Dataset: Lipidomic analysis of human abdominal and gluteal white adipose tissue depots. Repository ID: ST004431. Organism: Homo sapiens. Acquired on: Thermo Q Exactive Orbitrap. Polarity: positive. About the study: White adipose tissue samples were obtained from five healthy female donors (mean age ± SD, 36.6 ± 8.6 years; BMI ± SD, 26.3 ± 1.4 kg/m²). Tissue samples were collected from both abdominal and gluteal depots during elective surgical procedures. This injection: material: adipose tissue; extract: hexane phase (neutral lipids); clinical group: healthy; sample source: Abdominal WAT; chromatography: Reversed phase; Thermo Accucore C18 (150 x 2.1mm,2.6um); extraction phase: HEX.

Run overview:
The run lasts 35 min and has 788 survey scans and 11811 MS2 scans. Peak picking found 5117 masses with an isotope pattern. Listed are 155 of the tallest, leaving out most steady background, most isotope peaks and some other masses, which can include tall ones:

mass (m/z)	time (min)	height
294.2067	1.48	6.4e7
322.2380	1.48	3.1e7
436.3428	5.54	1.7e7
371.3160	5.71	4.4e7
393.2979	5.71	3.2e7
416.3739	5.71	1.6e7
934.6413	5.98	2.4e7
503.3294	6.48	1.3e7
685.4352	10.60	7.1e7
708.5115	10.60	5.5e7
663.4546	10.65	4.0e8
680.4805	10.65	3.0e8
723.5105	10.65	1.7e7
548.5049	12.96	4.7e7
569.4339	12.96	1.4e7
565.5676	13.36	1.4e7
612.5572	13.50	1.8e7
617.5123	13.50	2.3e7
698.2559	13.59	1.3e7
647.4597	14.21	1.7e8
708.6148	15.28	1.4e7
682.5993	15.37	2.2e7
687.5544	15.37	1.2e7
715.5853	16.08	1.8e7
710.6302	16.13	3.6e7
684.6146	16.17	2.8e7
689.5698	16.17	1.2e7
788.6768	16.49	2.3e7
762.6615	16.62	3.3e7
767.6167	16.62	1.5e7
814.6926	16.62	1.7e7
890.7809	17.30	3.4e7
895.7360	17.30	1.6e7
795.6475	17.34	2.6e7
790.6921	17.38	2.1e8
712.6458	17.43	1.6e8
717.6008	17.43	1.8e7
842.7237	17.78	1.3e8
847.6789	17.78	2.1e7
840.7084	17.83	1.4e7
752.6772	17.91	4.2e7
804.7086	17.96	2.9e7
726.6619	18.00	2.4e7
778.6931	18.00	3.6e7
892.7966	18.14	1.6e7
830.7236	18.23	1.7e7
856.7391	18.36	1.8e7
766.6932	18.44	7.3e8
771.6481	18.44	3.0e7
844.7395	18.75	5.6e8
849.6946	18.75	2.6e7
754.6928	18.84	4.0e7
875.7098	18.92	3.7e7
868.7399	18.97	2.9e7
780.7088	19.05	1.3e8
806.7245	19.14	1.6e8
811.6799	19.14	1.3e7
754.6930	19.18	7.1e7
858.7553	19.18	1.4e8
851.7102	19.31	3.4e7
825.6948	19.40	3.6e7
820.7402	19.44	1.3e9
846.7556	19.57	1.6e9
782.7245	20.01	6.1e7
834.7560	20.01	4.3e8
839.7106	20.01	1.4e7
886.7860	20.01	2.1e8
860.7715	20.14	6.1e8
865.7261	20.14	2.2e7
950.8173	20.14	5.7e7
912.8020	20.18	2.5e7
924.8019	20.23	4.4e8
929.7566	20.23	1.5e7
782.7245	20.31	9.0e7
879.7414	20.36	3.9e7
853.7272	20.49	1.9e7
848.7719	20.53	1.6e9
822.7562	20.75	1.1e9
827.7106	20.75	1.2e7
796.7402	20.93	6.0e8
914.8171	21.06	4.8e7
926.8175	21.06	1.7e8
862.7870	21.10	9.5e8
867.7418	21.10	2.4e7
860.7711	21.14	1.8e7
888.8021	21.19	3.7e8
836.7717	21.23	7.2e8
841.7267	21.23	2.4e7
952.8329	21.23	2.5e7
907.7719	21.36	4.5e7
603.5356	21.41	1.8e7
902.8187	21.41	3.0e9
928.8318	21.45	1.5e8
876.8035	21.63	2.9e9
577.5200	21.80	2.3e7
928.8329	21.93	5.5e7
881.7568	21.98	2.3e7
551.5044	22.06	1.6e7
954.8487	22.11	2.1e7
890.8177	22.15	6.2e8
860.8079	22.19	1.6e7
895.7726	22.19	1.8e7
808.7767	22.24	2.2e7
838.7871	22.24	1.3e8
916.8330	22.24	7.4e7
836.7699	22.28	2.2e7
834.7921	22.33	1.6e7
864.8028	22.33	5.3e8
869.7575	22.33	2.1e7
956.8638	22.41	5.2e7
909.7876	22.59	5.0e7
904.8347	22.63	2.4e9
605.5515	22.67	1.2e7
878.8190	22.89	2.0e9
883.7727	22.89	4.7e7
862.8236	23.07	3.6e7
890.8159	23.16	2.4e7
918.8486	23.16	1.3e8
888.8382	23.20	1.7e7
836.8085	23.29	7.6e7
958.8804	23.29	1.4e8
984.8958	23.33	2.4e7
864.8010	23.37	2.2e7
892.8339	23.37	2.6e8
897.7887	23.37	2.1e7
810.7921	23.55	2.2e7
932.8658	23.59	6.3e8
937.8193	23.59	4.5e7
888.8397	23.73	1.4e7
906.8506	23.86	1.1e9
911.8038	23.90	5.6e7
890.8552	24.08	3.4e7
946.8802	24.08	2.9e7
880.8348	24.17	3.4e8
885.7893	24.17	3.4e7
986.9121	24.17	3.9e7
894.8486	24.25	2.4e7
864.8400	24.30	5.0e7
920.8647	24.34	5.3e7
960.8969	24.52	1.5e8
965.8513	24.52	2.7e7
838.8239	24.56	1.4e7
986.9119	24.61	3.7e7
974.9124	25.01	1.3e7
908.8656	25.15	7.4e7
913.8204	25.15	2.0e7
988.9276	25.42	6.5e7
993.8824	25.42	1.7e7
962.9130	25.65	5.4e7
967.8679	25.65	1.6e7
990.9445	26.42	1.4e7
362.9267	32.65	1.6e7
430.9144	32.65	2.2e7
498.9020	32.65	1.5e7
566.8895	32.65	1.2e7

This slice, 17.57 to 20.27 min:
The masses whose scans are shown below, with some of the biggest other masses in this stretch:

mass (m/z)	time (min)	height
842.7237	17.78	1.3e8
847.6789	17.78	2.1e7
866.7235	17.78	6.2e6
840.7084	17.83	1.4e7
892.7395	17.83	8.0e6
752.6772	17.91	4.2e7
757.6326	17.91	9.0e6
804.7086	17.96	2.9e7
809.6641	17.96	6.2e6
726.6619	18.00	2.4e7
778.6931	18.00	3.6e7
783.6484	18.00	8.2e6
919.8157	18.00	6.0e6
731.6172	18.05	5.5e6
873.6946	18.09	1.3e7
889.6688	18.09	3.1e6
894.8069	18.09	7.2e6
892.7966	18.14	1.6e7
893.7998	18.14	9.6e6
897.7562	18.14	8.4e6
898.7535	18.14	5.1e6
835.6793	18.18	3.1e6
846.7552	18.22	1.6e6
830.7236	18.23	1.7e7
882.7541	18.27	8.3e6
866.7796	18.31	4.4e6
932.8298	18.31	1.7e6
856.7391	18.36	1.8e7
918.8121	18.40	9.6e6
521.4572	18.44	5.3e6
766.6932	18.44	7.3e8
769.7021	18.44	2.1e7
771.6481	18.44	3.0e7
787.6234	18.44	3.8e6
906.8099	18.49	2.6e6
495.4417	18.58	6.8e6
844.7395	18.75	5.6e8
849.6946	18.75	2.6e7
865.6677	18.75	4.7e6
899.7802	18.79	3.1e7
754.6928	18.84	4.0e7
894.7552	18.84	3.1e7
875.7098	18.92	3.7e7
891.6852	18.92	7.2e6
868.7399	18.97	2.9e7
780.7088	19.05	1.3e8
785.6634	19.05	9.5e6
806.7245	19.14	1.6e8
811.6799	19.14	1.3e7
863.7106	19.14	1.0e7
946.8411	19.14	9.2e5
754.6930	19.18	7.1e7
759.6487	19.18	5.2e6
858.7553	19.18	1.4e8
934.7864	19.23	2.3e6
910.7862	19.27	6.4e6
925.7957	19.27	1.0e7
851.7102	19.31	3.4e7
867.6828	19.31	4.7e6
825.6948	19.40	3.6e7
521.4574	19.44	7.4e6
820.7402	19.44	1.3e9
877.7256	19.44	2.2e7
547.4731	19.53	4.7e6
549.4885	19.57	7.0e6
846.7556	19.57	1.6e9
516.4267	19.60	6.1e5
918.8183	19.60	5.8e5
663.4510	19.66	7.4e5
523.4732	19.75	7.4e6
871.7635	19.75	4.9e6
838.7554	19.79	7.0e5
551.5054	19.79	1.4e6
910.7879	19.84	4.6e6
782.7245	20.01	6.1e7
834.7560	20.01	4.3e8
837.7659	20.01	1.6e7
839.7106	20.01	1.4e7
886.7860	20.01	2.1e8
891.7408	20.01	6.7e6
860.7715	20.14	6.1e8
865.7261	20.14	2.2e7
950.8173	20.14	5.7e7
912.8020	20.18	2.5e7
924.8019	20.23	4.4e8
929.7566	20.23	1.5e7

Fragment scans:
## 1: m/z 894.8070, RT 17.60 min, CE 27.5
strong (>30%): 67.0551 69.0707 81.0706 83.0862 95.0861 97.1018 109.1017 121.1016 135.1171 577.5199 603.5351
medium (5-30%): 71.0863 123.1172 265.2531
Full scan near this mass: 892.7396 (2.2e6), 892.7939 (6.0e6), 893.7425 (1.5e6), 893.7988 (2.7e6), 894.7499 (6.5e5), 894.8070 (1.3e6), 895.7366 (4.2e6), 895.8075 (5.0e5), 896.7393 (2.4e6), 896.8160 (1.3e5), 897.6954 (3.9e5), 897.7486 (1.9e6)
Small ions: 109.1017 C8H13+, 95.0861 C7H11+, 83.0862 C6H11+, 81.0706 C6H9+, 67.0551 C5H7+.

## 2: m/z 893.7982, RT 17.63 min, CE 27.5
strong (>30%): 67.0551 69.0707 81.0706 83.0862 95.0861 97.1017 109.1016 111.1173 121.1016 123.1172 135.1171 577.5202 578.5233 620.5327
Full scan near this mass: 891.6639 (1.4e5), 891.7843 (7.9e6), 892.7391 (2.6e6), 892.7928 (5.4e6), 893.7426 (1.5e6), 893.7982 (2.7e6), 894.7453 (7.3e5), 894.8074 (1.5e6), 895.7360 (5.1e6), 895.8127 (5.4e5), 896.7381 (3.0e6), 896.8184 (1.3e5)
Best ion formula, uncertain: C55H106NO7+.

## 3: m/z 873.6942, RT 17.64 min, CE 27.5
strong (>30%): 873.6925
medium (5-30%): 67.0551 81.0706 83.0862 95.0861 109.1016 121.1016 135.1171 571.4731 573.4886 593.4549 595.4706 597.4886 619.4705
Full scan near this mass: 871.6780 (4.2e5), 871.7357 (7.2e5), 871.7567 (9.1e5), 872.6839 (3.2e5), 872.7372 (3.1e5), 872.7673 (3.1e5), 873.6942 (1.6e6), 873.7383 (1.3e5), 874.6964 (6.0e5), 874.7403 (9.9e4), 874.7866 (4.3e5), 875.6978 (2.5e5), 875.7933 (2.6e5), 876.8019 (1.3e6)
Small ions: 109.1016 C8H13+, 95.0861 C7H11+, 83.0862 C6H11+, 81.0706 C6H9+, 67.0551 C5H7+.

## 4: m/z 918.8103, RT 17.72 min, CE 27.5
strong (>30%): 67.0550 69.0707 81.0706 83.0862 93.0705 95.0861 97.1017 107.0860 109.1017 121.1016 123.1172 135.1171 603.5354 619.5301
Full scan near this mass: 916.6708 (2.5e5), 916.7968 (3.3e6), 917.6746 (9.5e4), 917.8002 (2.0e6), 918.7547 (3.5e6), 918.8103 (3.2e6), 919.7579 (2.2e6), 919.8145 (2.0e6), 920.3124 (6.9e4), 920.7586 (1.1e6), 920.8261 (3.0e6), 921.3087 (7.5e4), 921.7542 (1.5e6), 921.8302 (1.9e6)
Assigned ions: 109.1017 C8H13+, 95.0861 C7H11+, 81.0706 C6H9+, 67.0550 C5H7+. Best ion formula, uncertain: C57H108NO7+. The spectrum may be mixed.

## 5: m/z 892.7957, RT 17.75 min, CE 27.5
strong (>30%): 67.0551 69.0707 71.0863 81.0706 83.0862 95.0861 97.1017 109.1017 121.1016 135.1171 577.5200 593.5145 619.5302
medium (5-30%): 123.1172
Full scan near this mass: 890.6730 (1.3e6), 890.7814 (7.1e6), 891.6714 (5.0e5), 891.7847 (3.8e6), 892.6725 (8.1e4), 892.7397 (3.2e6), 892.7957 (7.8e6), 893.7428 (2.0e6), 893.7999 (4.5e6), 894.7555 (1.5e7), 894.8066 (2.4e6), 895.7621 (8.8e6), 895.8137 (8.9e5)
Fragment formulas: 577.5200 C37H69O4+, 109.1017 C8H13+, 97.1017 C7H13+, 95.0861 C7H11+, 83.0862 C6H11+, 81.0706 C6H9+. Best ion formula, uncertain: C55H106NO7+.

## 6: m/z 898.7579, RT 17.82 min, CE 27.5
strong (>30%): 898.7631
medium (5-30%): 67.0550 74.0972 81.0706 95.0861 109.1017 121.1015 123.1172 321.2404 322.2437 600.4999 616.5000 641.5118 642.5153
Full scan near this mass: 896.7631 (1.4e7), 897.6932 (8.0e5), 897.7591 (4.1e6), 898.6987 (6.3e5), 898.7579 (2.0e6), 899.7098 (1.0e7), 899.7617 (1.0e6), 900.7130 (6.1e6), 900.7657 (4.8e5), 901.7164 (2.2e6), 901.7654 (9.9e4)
Small ions: 109.1017 C8H13+, 95.0861 C7H11+, 81.0706 C6H9+, 74.0972 C4H12N+, 67.0550 C5H7+.

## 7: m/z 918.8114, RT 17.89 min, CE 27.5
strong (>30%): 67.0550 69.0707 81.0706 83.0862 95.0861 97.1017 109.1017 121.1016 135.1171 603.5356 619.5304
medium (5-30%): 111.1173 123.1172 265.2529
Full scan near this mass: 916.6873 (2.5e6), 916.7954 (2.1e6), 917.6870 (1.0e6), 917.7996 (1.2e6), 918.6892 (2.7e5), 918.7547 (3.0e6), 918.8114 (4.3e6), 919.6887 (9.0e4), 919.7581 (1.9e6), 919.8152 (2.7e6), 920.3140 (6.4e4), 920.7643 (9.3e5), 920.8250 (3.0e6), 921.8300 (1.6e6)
Assigned product ions: 603.5356 C39H71O4+, 95.0861 C7H11+, 83.0862 C6H11+, 81.0706 C6H9+. Best ion formula, uncertain: C57H108NO7+.

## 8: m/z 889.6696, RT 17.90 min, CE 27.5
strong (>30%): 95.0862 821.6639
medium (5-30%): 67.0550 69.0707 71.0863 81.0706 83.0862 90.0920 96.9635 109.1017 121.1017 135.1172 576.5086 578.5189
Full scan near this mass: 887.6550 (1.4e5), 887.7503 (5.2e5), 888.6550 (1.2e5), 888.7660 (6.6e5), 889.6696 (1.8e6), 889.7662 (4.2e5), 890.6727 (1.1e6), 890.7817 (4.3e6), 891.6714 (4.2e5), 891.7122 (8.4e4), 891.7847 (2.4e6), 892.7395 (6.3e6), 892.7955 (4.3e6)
Ion formula C55H94KO6+; adduct and structure open. Likely class: Glycerolipids. This ion alone may not settle the call.

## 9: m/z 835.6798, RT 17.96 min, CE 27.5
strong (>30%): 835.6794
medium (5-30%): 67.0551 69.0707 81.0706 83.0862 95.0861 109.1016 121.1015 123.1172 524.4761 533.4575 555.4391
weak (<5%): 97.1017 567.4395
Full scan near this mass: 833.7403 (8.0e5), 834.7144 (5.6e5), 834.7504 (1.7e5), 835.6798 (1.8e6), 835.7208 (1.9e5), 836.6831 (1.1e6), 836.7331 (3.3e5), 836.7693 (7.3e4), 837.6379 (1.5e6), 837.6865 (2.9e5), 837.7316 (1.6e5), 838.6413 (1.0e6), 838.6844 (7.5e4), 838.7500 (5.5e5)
Fragments: 109.1016 C8H13+, 95.0861 C7H11+, 83.0862 C6H11+, 81.0706 C6H9+, 69.0707 C5H9+, 67.0551 C5H7+. Ion formula C52H92NaO6+; adduct and structure open. Likely class: Glycerolipids.

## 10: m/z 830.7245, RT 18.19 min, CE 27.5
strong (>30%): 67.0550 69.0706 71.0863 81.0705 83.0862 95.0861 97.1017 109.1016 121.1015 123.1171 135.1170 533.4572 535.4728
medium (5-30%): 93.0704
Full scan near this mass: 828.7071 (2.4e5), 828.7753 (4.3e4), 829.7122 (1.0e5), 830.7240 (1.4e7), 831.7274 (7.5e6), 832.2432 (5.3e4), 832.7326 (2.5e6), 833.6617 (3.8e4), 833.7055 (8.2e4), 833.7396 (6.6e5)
Peaks explained: 535.4728 C34H63O4+, 109.1016 C8H13+, 95.0861 C7H11+, 81.0705 C6H9+. Lipid: TG 49:4 (C52H92O6, [M+NH4]+). Only the total of carbons and double bonds is known.

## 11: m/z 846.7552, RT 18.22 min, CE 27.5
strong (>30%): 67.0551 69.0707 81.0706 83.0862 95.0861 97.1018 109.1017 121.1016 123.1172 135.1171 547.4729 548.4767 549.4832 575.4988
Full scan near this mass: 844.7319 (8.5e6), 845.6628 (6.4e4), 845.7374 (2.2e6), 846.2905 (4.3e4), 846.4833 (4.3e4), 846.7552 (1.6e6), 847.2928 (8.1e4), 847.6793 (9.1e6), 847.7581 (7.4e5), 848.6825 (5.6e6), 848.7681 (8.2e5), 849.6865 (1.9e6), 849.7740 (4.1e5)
Fragment formulas: 109.1017 C8H13+, 95.0861 C7H11+, 83.0862 C6H11+, 81.0706 C6H9+, 69.0707 C5H9+, 67.0551 C5H7+. Ion C53H100NO6+, likely [M+NH4]+ of C53H96O6; structure open. Likely class: Glycerolipids.

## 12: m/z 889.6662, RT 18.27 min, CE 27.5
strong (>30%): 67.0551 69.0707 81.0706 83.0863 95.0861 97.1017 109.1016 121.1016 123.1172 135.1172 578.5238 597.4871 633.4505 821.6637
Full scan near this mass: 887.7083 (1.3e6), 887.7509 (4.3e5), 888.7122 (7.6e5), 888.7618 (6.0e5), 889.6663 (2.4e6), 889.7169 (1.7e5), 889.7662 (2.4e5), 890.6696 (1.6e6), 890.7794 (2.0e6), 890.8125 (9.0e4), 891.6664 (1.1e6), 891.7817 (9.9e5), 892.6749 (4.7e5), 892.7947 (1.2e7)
Small ions: 109.1016 C8H13+, 95.0861 C7H11+, 83.0863 C6H11+, 81.0706 C6H9+, 67.0551 C5H7+.

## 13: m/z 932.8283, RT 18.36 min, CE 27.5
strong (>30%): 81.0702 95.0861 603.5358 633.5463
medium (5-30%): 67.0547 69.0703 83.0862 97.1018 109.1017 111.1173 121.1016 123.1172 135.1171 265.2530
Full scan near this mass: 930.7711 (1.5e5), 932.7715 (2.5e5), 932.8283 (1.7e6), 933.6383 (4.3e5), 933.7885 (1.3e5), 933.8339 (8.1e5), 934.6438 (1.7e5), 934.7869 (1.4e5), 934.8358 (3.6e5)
Assigned product ions: 633.5463 C40H73O5+, 603.5358 C39H71O4+, 97.1018 C7H13+, 95.0861 C7H11+, 83.0862 C6H11+, 81.0702 C6H9+. Best ion formula, uncertain: C58H110NO7+.

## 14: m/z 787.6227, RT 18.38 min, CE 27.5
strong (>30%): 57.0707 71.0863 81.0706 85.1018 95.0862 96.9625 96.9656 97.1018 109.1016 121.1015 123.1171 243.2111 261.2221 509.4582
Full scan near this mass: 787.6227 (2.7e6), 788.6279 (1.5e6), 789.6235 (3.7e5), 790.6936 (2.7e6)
Best ion formula, uncertain: C47H88KO6+.

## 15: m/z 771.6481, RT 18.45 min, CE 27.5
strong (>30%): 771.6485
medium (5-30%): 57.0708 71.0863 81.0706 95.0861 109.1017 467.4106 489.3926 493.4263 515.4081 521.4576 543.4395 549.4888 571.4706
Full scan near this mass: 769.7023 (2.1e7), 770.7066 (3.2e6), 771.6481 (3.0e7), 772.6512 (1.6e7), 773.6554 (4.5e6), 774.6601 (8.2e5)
Elutes with scan 14, and together they fit one molecule, C47H88O6, as [M+K]+ there and [M+Na]+ here. The ion is then C47H88NaO6+.

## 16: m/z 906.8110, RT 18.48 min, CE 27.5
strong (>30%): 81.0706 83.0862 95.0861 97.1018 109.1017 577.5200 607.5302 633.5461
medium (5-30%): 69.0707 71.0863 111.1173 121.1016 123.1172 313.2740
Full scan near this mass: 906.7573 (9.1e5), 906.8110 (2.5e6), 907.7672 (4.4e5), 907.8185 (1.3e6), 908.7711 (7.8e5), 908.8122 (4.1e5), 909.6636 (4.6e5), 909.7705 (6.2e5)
Fragments: 633.5461 C40H73O5+, 577.5200 C37H69O4+, 95.0861 C7H11+, 81.0706 C6H9+. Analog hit: TG 51:1 | [M+NH4]+ | delta +42.0106 | +C2H2O. Likely C56H104O7, observed as [M+NH4]+. The formula is firmer than the structure.

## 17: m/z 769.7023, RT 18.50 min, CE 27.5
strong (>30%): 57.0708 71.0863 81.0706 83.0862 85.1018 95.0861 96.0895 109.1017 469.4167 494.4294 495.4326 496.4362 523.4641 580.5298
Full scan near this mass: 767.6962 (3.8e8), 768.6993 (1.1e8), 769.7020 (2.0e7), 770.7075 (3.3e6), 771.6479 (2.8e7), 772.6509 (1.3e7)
Ion formula C46H93N2O6+; adduct and structure open. This ion alone may not settle the call.

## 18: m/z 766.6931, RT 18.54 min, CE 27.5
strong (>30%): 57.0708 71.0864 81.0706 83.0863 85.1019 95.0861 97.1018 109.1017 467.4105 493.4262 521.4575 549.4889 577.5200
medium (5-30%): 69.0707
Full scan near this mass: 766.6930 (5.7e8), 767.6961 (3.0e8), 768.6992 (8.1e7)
Elutes with scan 15, and the two masses fit one molecule, C47H88O6, as [M+Na]+ there and [M+NH4]+ here. [M+NH4]+ of TG 44:1, C47H88O6 (rule-based lipid annotation).

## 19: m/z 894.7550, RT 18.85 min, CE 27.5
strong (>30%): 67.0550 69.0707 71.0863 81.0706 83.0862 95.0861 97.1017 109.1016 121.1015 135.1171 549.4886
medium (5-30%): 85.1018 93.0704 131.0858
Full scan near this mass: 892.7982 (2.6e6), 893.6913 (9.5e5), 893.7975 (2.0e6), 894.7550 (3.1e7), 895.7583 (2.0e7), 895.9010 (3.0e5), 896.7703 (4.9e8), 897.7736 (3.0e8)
Fragments: 549.4886 C35H65O4+, 95.0861 C7H11+. Level 3: TG 54:7 | C57H96O6 | [M+NH4]+.

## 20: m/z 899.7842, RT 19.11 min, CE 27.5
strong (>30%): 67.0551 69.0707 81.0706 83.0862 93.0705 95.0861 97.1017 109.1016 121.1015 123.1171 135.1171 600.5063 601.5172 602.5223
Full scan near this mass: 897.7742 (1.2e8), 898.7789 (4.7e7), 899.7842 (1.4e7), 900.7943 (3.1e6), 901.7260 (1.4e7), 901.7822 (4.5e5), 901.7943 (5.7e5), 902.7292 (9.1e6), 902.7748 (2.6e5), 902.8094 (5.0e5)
Ion formula C56H103N2O6+; adduct and structure open. This ion alone may not settle the call.

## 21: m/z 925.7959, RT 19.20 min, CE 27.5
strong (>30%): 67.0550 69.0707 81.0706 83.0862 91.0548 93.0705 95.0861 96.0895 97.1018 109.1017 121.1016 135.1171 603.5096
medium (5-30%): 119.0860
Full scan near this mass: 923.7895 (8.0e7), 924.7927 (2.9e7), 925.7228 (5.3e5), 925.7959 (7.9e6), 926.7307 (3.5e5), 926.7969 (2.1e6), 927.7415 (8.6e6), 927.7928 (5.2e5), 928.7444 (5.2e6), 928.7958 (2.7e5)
Ion formula C58H105N2O6+; adduct and structure open. This ion alone may not settle the call.

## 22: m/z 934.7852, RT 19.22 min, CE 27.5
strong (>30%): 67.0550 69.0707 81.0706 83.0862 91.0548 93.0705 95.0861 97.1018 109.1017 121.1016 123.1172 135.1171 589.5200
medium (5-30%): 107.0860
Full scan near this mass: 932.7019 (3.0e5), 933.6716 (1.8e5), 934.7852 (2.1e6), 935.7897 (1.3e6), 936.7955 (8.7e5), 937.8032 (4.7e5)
Fragments: 589.5200 C38H69O4+, 109.1017 C8H13+, 95.0861 C7H11+, 83.0862 C6H11+, 81.0706 C6H9+, 67.0550 C5H7+. Ion formula C60H104NO6+; adduct and structure open. Likely class: Glycerolipids.

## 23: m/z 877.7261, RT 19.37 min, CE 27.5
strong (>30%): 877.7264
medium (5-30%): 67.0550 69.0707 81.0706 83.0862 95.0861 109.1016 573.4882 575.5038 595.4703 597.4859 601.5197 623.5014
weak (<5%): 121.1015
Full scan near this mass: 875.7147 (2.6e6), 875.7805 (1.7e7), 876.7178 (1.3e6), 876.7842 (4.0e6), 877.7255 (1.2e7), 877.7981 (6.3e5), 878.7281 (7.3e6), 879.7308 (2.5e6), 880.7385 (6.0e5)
Fragments: 575.5038 C35H68NaO4+, 573.4882 C35H66NaO4+, 95.0861 C7H11+. Ion formula C55H98NaO6+; adduct and structure open. Likely class: Glycerolipids.

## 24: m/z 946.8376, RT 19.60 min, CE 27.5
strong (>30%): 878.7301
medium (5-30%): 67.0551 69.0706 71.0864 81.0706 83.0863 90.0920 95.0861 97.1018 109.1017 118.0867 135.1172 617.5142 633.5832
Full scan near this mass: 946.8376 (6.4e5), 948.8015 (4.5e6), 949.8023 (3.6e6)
Small ions: 118.0867 C5H12NO2+, 109.1017 C8H13+, 95.0861 C7H11+, 81.0706 C6H9+, 67.0551 C5H7+.

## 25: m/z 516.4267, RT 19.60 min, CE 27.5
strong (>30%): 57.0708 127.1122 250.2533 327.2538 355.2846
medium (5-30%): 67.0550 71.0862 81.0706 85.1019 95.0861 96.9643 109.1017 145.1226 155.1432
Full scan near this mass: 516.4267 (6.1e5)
Fragments: 250.2533 C17H32N+, 127.1122 C8H15O+, 57.0708 C4H9+. Ion formula C29H58NO6+; adduct and structure open. Likely class: Glycerolipids.

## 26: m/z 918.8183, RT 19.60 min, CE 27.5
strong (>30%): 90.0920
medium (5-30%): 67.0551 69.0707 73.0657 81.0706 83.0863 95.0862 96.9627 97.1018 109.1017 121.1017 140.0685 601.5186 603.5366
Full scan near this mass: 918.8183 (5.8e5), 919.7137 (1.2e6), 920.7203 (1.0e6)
Small ions: 109.1017 C8H13+, 95.0862 C7H11+, 90.0920 C4H12NO+, 81.0706 C6H9+, 73.0657 C4H9O+.

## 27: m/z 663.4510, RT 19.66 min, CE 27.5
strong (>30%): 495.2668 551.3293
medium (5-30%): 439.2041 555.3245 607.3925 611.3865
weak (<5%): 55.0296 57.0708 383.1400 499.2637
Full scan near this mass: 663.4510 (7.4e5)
Fragment formulas: 551.3293 C34H48O4P+, 495.2668 C30H40O4P+. Likely Tris(2,4-di-tert-butylphenyl)phosphate, CC(C)(C)c1ccc(OP(=O)(Oc2ccc(C(C)(C)C)cc2C(C)(C)C)Oc2ccc(C(C)(C)C)cc2C(C)(C)C)c(C(C)(C)C)c1 (C42H63O4P, [M+H]+). Likely class: Organic phosphoric acids and derivatives.
Possible structures for C42H63O4P [M+H]+ (probability): Tris(2,4-di-tert-butylphenyl)phosphate, CC(C)(C)c1ccc(OP(=O)(Oc2ccc(C(C)(C)C)cc2C(C)(C)C)Oc2ccc(C(C)(C)C)cc2C(C)(C)C)c(C(C)(C)C)c1 (78%); tris(3,5-ditert-butylphenyl) phosphate, CC(C)(C)c1cc(OP(=O)(Oc2cc(C(C)(C)C)cc(C(C)(C)C)c2)Oc2cc(C(C)(C)C)cc(C(C)(C)C)c2)cc(C(C)(C)C)c1 (4%); something else (18%)

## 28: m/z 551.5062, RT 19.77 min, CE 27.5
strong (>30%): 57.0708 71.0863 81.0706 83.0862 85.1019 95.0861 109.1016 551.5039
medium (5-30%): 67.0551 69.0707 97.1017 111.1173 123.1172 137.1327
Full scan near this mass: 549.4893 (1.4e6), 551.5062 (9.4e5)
Best ion formula, uncertain: C35H67O4+.

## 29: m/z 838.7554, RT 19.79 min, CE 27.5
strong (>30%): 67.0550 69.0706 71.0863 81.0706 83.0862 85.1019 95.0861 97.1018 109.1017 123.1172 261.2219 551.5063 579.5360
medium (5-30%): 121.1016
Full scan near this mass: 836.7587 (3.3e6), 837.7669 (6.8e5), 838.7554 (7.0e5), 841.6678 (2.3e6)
Small ions: 109.1017 C8H13+, 95.0861 C7H11+, 83.0862 C6H11+, 81.0706 C6H9+, 71.0863 C5H11+.

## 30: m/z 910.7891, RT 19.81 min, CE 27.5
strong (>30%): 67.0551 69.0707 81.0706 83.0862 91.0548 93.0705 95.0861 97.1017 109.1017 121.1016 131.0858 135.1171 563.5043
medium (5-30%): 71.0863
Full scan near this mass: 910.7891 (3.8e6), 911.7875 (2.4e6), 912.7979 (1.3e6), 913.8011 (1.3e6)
Fragments: 563.5043 C36H67O4+, 109.1017 C8H13+, 95.0861 C7H11+, 81.0706 C6H9+. [M+NH4]+ of TG 55:6, C58H100O6 (rule-based lipid annotation). Sum composition; the individual chains are not resolved.

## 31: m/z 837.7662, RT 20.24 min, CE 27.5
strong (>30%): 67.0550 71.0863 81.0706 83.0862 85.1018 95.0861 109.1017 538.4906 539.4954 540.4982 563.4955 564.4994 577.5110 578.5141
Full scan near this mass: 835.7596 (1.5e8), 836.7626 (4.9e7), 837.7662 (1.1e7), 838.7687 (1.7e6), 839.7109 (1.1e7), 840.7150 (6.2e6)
Ion formula C51H101N2O6+; adduct and structure open. This ion alone may not settle the call.

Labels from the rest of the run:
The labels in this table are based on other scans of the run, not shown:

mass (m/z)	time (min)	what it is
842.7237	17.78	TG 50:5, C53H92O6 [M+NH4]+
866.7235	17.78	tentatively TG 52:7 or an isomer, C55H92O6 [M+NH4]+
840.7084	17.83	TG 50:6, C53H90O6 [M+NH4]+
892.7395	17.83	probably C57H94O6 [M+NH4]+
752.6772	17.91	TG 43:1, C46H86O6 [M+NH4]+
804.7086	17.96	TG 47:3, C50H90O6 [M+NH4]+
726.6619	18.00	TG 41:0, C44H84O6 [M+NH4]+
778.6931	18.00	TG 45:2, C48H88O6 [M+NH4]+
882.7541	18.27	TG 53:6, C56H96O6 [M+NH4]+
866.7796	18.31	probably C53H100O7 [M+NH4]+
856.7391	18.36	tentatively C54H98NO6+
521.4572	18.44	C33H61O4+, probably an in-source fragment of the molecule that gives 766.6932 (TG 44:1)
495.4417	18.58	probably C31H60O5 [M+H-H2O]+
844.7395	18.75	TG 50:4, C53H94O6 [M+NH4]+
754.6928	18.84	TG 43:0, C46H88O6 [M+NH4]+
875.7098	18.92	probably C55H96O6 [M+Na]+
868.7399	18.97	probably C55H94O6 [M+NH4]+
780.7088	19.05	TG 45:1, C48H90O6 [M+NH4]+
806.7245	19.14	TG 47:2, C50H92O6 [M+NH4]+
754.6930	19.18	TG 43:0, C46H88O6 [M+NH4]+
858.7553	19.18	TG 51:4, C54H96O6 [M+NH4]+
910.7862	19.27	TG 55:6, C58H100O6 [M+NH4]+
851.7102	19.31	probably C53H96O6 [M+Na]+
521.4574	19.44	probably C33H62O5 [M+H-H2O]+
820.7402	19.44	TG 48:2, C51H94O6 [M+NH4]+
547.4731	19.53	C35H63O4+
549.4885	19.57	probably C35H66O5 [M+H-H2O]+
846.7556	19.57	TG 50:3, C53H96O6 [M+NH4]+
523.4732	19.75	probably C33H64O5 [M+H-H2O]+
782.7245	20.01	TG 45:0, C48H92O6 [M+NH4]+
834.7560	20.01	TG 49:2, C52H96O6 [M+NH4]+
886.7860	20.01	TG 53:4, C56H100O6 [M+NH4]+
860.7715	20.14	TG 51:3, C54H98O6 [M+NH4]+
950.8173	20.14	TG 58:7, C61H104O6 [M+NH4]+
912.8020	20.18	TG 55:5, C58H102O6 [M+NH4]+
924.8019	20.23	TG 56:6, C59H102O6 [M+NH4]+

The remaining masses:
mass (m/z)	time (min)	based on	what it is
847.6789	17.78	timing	probably [M+Na]+ of the molecule that gives 842.7237 (TG 50:5)
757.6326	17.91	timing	probably [M+Na]+ of the molecule that gives 752.6772 (TG 43:1)
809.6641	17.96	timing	probably [M+Na]+ of the molecule that gives 804.7086 (TG 47:3)
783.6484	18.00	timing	probably [M+Na]+ of the molecule that gives 778.6931 (TG 45:2)
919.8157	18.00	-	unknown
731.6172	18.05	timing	probably [M+Na]+ of the molecule that gives 726.6619 (TG 41:0)
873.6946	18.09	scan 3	unknown
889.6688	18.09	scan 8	probably C55H94KO6+
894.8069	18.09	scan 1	unknown
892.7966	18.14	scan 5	tentatively C55H106NO7+
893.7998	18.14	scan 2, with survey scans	probably an isotope peak of 892.7966
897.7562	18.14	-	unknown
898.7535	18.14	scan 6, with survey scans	probably an isotope peak of 897.7562
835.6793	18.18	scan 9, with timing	probably [M+Na]+ of the molecule that gives 830.7236 (TG 49:4)
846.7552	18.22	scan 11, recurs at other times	probably C53H96O6 [M+NH4]+ (perhaps background, or a peak's tail)
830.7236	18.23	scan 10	TG 49:4, C52H92O6 [M+NH4]+
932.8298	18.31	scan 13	tentatively C58H110NO7+
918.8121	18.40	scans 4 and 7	tentatively C57H108NO7+ (the spectrum may be mixed)
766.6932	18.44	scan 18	TG 44:1, C47H88O6 [M+NH4]+
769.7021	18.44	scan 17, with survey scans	probably an isotope peak of 766.6932, and not the ion that its scan alone suggests
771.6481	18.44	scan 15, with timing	probably [M+Na]+ of the molecule that gives 766.6932 (TG 44:1)
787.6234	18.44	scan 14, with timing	probably [M+K]+ of the molecule that gives 766.6932 (TG 44:1)
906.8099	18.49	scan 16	probably C56H104O7 [M+NH4]+
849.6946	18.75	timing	probably [M+Na]+ of the molecule that gives 844.7395 (TG 50:4)
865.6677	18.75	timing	probably [M+K]+ of the molecule that gives 844.7395 (TG 50:4)
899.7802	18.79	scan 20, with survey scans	probably an isotope peak of 896.7704, and not the ion that its scan alone suggests
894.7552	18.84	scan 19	TG 54:7, C57H96O6 [M+NH4]+
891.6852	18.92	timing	probably [M+K]+ of the molecule that gives 875.7098 (C55H96O6)
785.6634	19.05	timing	probably [M+Na]+ of the molecule that gives 780.7088 (TG 45:1)
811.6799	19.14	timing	probably [M+Na]+ of the molecule that gives 806.7245 (TG 47:2)
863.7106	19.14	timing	probably [M+Na]+ of the molecule that gives 858.7553 (TG 51:4)
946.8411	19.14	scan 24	unknown
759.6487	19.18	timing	probably [M+Na]+ of the molecule that gives 754.6930 (TG 43:0)
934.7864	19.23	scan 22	C60H104NO6+
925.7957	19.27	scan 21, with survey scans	probably an isotope peak of 922.7862, and not the ion that its scan alone suggests
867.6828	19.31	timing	probably [M+K]+ of the molecule that gives 851.7102 (C53H96O6)
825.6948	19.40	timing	probably [M+Na]+ of the molecule that gives 820.7402 (TG 48:2)
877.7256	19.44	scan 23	C55H98NaO6+
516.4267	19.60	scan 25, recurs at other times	C29H58NO6+ (perhaps background, or a peak's tail)
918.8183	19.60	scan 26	unknown
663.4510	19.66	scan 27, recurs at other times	likely Tris(2,4-di-tert-butylphenyl)phosphate, C42H63O4P [M+H]+, usually a lab contaminant (perhaps background, or a peak's tail)
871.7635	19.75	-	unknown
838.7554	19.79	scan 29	unknown
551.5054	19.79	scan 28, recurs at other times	tentatively C35H67O4+ (perhaps background, or a peak's tail)
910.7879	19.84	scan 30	TG 55:6, C58H100O6 [M+NH4]+
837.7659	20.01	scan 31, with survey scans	probably an isotope peak of 834.7560, and not the ion that its scan alone suggests
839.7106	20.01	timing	probably [M+Na]+ of the molecule that gives 834.7560 (TG 49:2)
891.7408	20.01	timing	probably [M+Na]+ of the molecule that gives 886.7860 (TG 53:4)
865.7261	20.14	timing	probably [M+Na]+ of the molecule that gives 860.7715 (TG 51:3)
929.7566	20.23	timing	probably [M+Na]+ of the molecule that gives 924.8019 (TG 56:6)

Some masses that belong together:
- At 17.78 min, 2 masses probably come from one molecule, TG 50:5 (C53H92O6): 842.7237 [M+NH4]+ and 847.6789 [M+Na]+.
- At 17.91 min, 2 masses probably come from one molecule, TG 43:1 (C46H86O6): 752.6772 [M+NH4]+ and 757.6326 [M+Na]+.
- At 17.96 min, 2 masses probably come from one molecule, TG 47:3 (C50H90O6): 804.7086 [M+NH4]+ and 809.6641 [M+Na]+.
- At 18.00 min, 2 masses probably come from one molecule, TG 45:2 (C48H88O6): 778.6931 [M+NH4]+ and 783.6484 [M+Na]+.
- At 18.00 min, 2 masses probably come from one molecule, TG 41:0 (C44H84O6): 726.6619 [M+NH4]+ and 731.6172 [M+Na]+.
- At 18.23 min, 2 masses probably come from one molecule, TG 49:4 (C52H92O6): 830.7236 [M+NH4]+ and 835.6793 [M+Na]+.
- At 18.44 min, 4 masses probably come from one molecule, TG 44:1 (C47H88O6): 766.6932 [M+NH4]+, 771.6481 [M+Na]+, 787.6234 [M+K]+ and 521.4572 fragment.
- At 18.75 min, 3 masses probably come from one molecule, TG 50:4 (C53H94O6): 844.7395 [M+NH4]+, 849.6946 [M+Na]+ and 865.6677 [M+K]+.
- At 18.92 min, 2 masses probably come from one molecule, C55H96O6: 875.7098 [M+Na]+ and 891.6852 [M+K]+.
- At 19.05 min, 2 masses probably come from one molecule, TG 45:1 (C48H90O6): 780.7088 [M+NH4]+ and 785.6634 [M+Na]+.
- At 19.14 min, 2 masses probably come from one molecule, TG 47:2 (C50H92O6): 806.7245 [M+NH4]+ and 811.6799 [M+Na]+.
- At 19.18 min, 2 masses probably come from one molecule, TG 51:4 (C54H96O6): 858.7553 [M+NH4]+ and 863.7106 [M+Na]+.
- At 19.18 min, 2 masses probably come from one molecule, TG 43:0 (C46H88O6): 754.6930 [M+NH4]+ and 759.6487 [M+Na]+.
- At 19.31 min, 2 masses probably come from one molecule, C53H96O6: 851.7102 [M+Na]+ and 867.6828 [M+K]+.
- At 19.44 min, 2 masses probably come from one molecule, TG 48:2 (C51H94O6): 820.7402 [M+NH4]+ and 825.6948 [M+Na]+.
- At 20.01 min, 2 masses probably come from one molecule, TG 49:2 (C52H96O6): 834.7560 [M+NH4]+ and 839.7106 [M+Na]+.
- At 20.01 min, 2 masses probably come from one molecule, TG 53:4 (C56H100O6): 886.7860 [M+NH4]+ and 891.7408 [M+Na]+.
- At 20.14 min, 2 masses probably come from one molecule, TG 51:3 (C54H98O6): 860.7715 [M+NH4]+ and 865.7261 [M+Na]+.
- At 20.23 min, 2 masses probably come from one molecule, TG 56:6 (C59H102O6): 924.8019 [M+NH4]+ and 929.7566 [M+Na]+.